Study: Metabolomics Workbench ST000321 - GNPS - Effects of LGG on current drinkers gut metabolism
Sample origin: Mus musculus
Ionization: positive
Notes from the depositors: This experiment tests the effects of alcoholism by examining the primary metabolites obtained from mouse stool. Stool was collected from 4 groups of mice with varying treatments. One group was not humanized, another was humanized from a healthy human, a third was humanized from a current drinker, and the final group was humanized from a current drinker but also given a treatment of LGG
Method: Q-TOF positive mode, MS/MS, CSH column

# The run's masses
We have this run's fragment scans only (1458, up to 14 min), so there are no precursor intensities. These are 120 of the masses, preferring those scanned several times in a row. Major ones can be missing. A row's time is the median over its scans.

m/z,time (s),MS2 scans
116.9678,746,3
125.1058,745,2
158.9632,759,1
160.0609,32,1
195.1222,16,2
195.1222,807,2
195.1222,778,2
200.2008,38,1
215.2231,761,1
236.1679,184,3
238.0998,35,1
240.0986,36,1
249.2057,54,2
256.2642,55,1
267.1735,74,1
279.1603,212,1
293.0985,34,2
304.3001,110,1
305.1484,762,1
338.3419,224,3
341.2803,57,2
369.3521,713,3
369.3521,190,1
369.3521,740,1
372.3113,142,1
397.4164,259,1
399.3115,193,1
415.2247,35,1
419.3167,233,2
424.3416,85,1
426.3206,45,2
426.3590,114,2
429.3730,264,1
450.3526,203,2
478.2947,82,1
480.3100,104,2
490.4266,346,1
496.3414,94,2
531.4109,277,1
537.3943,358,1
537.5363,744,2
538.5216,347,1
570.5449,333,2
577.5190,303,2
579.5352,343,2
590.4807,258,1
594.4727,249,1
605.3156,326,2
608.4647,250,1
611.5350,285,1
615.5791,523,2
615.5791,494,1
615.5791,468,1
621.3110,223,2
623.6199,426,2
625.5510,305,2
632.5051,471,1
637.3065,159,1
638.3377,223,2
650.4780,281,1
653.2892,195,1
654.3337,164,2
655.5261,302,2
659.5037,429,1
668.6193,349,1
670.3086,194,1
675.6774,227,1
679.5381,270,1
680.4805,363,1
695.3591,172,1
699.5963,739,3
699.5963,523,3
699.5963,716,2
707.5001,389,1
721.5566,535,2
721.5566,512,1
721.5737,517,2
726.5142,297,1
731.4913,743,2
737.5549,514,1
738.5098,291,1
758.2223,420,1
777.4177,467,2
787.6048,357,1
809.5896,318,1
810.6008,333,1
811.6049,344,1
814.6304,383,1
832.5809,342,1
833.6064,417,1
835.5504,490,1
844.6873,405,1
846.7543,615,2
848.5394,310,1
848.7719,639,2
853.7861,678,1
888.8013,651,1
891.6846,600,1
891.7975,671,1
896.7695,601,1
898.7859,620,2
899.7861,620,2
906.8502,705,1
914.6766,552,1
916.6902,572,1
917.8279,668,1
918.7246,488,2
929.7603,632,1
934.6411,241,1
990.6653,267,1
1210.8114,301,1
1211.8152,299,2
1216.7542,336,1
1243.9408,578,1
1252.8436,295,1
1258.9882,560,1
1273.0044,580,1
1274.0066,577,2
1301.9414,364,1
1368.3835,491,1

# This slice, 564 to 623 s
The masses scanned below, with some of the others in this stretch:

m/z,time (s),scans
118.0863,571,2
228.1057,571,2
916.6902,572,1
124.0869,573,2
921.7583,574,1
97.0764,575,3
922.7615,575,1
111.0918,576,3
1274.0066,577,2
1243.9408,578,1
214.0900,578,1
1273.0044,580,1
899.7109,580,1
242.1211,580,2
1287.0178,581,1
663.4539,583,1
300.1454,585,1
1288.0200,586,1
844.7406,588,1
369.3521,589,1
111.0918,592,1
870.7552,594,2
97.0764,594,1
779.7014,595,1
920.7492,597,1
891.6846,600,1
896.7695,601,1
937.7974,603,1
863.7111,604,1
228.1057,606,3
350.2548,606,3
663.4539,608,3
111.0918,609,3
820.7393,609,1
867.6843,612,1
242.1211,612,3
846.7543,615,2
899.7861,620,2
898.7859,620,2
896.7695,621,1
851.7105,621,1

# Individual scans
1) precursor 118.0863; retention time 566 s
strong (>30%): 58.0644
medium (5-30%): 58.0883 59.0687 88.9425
Ion formula C5H12NO2+; adduct and structure open. (p = 1.00).
Peak formulas, by exact mass: 58.0644 C3H8N+ (loss of C2H4O2)

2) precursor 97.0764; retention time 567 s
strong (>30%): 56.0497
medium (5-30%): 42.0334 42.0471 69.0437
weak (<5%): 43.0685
Ion formula C5H9N2+; adduct and structure open. (p = 0.97).
Peak formulas, by exact mass: 69.0437 C3H5N2+ (loss of C2H4); 56.0497 C3H6N+ (loss of C2H3N); 42.0334 C2H4N+ (loss of C3H5N)

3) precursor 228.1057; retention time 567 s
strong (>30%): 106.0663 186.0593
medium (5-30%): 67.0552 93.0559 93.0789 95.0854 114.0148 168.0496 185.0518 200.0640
Tentative composition C11H18NO2S+. This spectrum alone may not be enough to confirm it.

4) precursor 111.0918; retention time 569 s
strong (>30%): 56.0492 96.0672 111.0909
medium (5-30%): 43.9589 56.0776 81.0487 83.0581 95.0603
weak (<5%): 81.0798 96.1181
Ion formula C6H11N2+; adduct and structure open. (p = 1.00). Likely class: Azoles.
Peak formulas, by exact mass: 111.0909 C6H11N2+ (precursor); 95.0603 C5H7N2+ (loss of CH4); 56.0492 C3H6N+ (loss of C3H5N)

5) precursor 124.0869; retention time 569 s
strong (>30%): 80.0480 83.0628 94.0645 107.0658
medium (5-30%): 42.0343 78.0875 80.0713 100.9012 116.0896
Tentative composition C6H10N3+.

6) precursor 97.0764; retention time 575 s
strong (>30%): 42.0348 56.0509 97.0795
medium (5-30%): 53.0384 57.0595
Ion formula C5H9N2+; adduct and structure open. A better scan would help confirm this.

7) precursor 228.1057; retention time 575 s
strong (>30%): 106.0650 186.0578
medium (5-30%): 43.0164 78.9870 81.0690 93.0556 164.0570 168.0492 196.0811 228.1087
Likely formula C11H17NO2S ([M+H]+, ion C11H18NO2S+). A better scan would help confirm this. (p = 0.87).
Peak formulas, by exact mass: 186.0578 C8H12NO2S+ (loss of C3H6); 106.0650 C7H8N+; 81.0690 C6H9+

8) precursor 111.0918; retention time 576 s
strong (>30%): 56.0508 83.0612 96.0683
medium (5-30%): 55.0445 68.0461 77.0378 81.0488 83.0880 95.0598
Ion formula C6H11N2+; adduct and structure open. (p = 0.98). Likely class: Azoles. A better scan would help confirm this.
Peak formulas, by exact mass: 95.0598 C5H7N2+ (loss of CH4); 83.0612 C4H7N2+ (loss of C2H4)

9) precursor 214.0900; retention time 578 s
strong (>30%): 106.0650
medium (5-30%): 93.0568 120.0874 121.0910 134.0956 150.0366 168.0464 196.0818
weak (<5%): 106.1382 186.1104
Likely formula C10H15NO2S ([M+H]+, ion C10H16NO2S+). A better scan would help confirm this. (p = 0.86).
Peak formulas, by exact mass: 150.0366 C8H8NS+; 134.0956 C9H12N+ (loss of CH4O2S); 106.0650 C7H8N+; 93.0568 C6H7N+•

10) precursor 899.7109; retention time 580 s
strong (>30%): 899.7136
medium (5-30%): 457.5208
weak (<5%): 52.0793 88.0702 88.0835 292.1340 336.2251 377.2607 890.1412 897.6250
Ion formula C57H96NaO6+; adduct and structure open. Another ion of the same compound would help confirm this.

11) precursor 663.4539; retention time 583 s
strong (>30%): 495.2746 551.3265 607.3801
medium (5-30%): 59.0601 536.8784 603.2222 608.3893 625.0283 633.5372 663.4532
Tentatively Tris(2,4-di-tert-butylphenyl)phosphate, CC(C)(C)c1ccc(OP(=O)(Oc2ccc(C(C)(C)C)cc2C(C)(C)C)Oc2ccc(C(C)(C)C)cc2C(C)(C)C)c(C(C)(C)C)c1 or a related isomer (C42H63O4P, [M+H]+). Much of the strong signal is not assigned to this ion.

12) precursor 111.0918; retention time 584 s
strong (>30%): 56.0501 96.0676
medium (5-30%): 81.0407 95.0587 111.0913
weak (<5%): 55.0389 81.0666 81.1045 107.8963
Ion formula C6H11N2+; adduct and structure open. (p = 1.00). Likely class: Azoles.
Peak formulas, by exact mass: 111.0913 C6H11N2+ (precursor); 56.0501 C3H6N+ (loss of C3H5N)

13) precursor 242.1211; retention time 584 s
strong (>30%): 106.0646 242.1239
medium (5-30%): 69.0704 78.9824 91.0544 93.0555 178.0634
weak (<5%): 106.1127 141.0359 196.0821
Likely formula C12H19NO2S ([M+H]+, ion C12H20NO2S+). A better scan would help confirm this. (p = 0.90).
Peak formulas, by exact mass: 141.0359 C7H9OS+; 106.0646 C7H8N+; 91.0544 C7H7+; 69.0704 C5H9+

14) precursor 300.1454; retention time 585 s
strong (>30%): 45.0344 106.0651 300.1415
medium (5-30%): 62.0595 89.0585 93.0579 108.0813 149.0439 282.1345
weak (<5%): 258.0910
Losses from the precursor: H2O to 282.1345. By mass alone: 106.0651 C7H8N+, 62.0595 C2H8NO+.

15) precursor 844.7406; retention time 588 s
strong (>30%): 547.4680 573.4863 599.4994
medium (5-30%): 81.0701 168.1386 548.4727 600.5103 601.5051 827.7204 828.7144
triacylglycerol; TG 50:4; C53H94O6; [M+NH4]+.
Peak formulas, by exact mass: 573.4863 C37H65O4+; 168.1386 C10H18NO+; 81.0701 C6H9+

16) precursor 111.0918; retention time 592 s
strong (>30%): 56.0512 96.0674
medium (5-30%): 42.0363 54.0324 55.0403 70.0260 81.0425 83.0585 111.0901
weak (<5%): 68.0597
Ion formula C6H11N2+; adduct and structure open. (p = 1.00) Likely class: Azoles.

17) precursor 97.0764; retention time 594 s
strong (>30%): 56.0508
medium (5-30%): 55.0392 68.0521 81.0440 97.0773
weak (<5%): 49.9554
Tentative composition C5H9N2+.

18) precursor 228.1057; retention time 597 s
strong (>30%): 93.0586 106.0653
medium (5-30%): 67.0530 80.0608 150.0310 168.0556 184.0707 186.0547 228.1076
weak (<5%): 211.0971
Likely formula C11H17NO2S ([M+H]+, ion C11H18NO2S+). A better scan would help confirm this. (p = 0.70).
Structure candidates for C11H17NO2S [M+H]+, most likely first: 0.11 N-(2-propan-2-ylsulfonylethyl)aniline, CC(C)S(=O)(=O)CCNc1ccccc1; 0.89 not listed
Peak formulas, by exact mass: 228.1076 C11H18NO2S+ (precursor); 106.0653 C7H8N+

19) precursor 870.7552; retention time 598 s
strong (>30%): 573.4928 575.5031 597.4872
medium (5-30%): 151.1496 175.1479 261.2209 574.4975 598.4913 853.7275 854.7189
Ion formula C55H100NO6+; adduct and structure open. (p = 0.98). Likely class: Glycerolipids.
Peak formulas, by exact mass: 854.7189 C54H96NO6+ (loss of CH4); 853.7275 C55H97O6+ (loss of NH3); 597.4872 C39H65O4+; 575.5031 C37H67O4+; 261.2209 C18H29O+; 175.1479 C13H19+

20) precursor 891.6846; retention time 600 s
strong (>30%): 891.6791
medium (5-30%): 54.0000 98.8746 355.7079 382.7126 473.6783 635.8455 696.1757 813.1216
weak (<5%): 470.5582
Ion formula C55H96KO6+; adduct and structure open. Another ion of the same compound would help confirm this.

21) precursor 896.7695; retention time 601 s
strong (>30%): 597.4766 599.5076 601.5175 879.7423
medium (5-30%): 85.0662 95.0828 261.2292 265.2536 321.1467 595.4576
Ion formula C57H102NO6+; adduct and structure open. (p = 0.99). Likely class: Glycerolipids.
Peak formulas, by exact mass: 879.7423 C57H99O6+ (loss of NH3); 601.5175 C39H69O4+; 597.4766 C38H63NO4+•; 321.1467 C21H21O3+

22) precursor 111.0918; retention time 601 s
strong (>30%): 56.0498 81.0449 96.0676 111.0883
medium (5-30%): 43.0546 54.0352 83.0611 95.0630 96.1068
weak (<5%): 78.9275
Ion formula C6H11N2+; adduct and structure open. (p = 1.00). Likely class: Azoles.
Peak formulas, by exact mass: 83.0611 C4H7N2+ (loss of C2H4); 81.0449 C4H5N2+ (loss of C2H6); 56.0498 C3H6N+ (loss of C3H5N); 43.0546 C3H7+ (loss of C3H4N2)

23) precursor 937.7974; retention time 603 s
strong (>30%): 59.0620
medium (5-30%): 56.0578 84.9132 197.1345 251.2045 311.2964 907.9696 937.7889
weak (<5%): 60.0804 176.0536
Ion formula C59H105N2O6+; adduct and structure open. Another ion of the same compound would help confirm this. Much of the strong signal is not assigned to this ion.

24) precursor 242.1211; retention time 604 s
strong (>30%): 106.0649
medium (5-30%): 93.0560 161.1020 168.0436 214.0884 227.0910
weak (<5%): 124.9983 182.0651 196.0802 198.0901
Likely formula C12H19NO2S ([M+H]+, ion C12H20NO2S+). A better scan would help confirm this. (p = 0.90).
Peak formulas, by exact mass: 214.0884 C10H16NO2S+ (loss of C2H4); 106.0649 C7H8N+

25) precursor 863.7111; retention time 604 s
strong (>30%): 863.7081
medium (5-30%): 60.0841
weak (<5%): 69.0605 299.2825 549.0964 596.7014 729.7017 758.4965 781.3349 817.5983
Tentative composition C54H96NaO6+. Another ion of the same compound would help confirm this.

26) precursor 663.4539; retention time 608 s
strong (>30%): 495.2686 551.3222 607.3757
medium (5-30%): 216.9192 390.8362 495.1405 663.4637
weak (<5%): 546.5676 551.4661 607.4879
Tentative composition C42H64O4P+. Much of the strong signal is not assigned to this ion.

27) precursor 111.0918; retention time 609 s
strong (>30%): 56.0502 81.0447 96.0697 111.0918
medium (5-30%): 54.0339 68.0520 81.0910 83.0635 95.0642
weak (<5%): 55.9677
Ion formula C6H11N2+; adduct and structure open.

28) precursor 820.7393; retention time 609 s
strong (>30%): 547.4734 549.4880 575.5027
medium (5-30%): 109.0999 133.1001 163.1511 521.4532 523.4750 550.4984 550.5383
[M+NH4]+ of TG 48:2, C51H94O6 (rule-based lipid annotation).
Peak formulas, by exact mass: 575.5027 C37H67O4+; 549.4880 C35H65O4+; 547.4734 C35H63O4+; 133.1001 C10H13+

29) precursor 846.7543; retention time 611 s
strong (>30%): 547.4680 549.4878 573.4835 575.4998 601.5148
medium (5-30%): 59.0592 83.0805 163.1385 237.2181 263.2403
triacylglycerol; TG 50:3; C53H96O6; [M+NH4]+.
Peak formulas, by exact mass: 549.4878 C35H65O4+

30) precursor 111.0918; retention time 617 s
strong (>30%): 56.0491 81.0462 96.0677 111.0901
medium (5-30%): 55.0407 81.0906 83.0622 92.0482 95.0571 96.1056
Ion formula C6H11N2+; adduct and structure open. (p = 1.00). Likely class: Azoles.
Peak formulas, by exact mass: 56.0491 C3H6N+ (loss of C3H5N)

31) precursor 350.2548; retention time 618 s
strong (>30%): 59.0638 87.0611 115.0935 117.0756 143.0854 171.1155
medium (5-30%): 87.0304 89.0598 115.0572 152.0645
By mass alone: 143.0854 C11H11+, 89.0598 C4H9O2+.

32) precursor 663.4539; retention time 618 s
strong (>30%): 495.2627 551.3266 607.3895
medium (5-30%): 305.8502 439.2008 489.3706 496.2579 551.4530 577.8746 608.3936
Likely Tris(2,4-di-tert-butylphenyl)phosphate, CC(C)(C)c1ccc(OP(=O)(Oc2ccc(C(C)(C)C)cc2C(C)(C)C)Oc2ccc(C(C)(C)C)cc2C(C)(C)C)c(C(C)(C)C)c1 or a close isomer (C42H63O4P, [M+H]+). (p = 0.71).
Structure candidates for C42H63O4P [M+H]+, most likely first: 0.38 Tris(2,4-di-tert-butylphenyl)phosphate, CC(C)(C)c1ccc(OP(=O)(Oc2ccc(C(C)(C)C)cc2C(C)(C)C)Oc2ccc(C(C)(C)C)cc2C(C)(C)C)c(C(C)(C)C)c1; 0.04 tris(3,5-ditert-butylphenyl) phosphate, CC(C)(C)c1cc(OP(=O)(Oc2cc(C(C)(C)C)cc(C(C)(C)C)c2)Oc2cc(C(C)(C)C)cc(C(C)(C)C)c2)cc(C(C)(C)C)c1; 0.58 not listed
Peak formulas, by exact mass: 607.3895 C38H56O4P+ (loss of C4H8); 551.3266 C34H48O4P+; 439.2008 C26H32O4P+

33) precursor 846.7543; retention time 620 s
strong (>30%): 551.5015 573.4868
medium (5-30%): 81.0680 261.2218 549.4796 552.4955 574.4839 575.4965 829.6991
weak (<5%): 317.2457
Level 3: TG 50:3 | C53H96O6 | [M+NH4]+. Sum composition; the individual chains are not resolved.
Peak formulas, by exact mass: 574.4839 C36H64NO4+; 573.4868 C37H65O4+; 552.4955 C34H66NO4+; 551.5015 C35H67O4+; 317.2457 C21H33O2+; 261.2218 C18H29O+

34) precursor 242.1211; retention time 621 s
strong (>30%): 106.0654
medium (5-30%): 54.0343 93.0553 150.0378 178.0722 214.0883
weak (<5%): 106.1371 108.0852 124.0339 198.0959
Losses from the precursor: C2H4 to 214.0883. By mass alone: 106.0654 C7H8N+, 54.0343 C3H4N+. Candidate ion formulas, none certain: C12H20NO2S+, score 0.15.

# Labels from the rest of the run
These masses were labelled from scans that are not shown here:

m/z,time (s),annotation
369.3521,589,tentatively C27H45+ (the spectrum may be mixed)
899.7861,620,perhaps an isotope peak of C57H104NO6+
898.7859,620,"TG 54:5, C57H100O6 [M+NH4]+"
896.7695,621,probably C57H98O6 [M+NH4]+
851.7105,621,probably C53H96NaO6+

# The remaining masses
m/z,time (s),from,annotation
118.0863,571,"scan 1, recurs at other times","C5H12NO2+ (perhaps background, or a peak's tail)"
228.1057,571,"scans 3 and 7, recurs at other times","probably C11H17NO2S [M+H]+ (perhaps background, or a peak's tail)"
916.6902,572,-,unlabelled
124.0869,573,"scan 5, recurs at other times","tentatively C6H10N3+ (perhaps background, or a peak's tail)"
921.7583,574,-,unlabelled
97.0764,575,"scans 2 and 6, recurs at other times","C5H9N2+ (perhaps background, or a peak's tail)"
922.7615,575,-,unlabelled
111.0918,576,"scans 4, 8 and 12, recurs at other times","C6H11N2+ (perhaps background, or a peak's tail)"
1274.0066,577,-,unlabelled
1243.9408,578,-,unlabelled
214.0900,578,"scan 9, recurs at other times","probably C10H15NO2S [M+H]+ (perhaps background, or a peak's tail)"
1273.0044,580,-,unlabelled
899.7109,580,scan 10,probably C57H96NaO6+
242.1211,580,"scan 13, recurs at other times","probably C12H19NO2S [M+H]+ (perhaps background, or a peak's tail)"
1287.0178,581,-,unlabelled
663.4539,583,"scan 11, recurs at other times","tentatively Tris(2,4-di-tert-butylphenyl)phosphate or an isomer, C42H63O4P [M+H]+ (the spectrum may be mixed), usually a lab contaminant (perhaps background, or a peak's tail)"
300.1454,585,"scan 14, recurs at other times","unlabelled (perhaps background, or a peak's tail)"
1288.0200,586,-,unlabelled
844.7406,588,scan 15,"TG 50:4, C53H94O6 [M+NH4]+"
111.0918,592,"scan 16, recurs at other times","C6H11N2+ (perhaps background, or a peak's tail)"
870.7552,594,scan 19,C55H100NO6+
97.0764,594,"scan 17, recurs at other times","tentatively C5H9N2+ (perhaps background, or a peak's tail)"
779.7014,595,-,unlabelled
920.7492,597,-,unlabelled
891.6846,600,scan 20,probably C55H96KO6+
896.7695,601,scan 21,C57H102NO6+
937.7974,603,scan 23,probably C59H105N2O6+ (the spectrum may be mixed)
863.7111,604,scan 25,tentatively C54H96NaO6+
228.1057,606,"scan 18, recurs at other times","probably C11H17NO2S [M+H]+ (perhaps background, or a peak's tail)"
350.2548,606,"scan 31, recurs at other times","unlabelled (perhaps background, or a peak's tail)"
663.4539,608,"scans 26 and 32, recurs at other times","likely Tris(2,4-di-tert-butylphenyl)phosphate or an isomer, C42H63O4P [M+H]+, usually a lab contaminant (perhaps background, or a peak's tail)"
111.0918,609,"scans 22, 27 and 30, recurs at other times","C6H11N2+ (perhaps background, or a peak's tail)"
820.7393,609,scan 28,"TG 48:2, C51H94O6 [M+NH4]+"
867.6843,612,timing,probably [M+K]+ of the molecule that gives 846.7543 (TG 50:3)
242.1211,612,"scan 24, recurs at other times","probably C12H19NO2S [M+H]+ (perhaps background, or a peak's tail)"
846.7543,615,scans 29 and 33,"TG 50:3, C53H96O6 [M+NH4]+"

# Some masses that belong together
- At 615 s, 2 masses probably come from one molecule, TG 50:3 (C53H96O6): 846.7543 [M+NH4]+ and 867.6843 [M+K]+.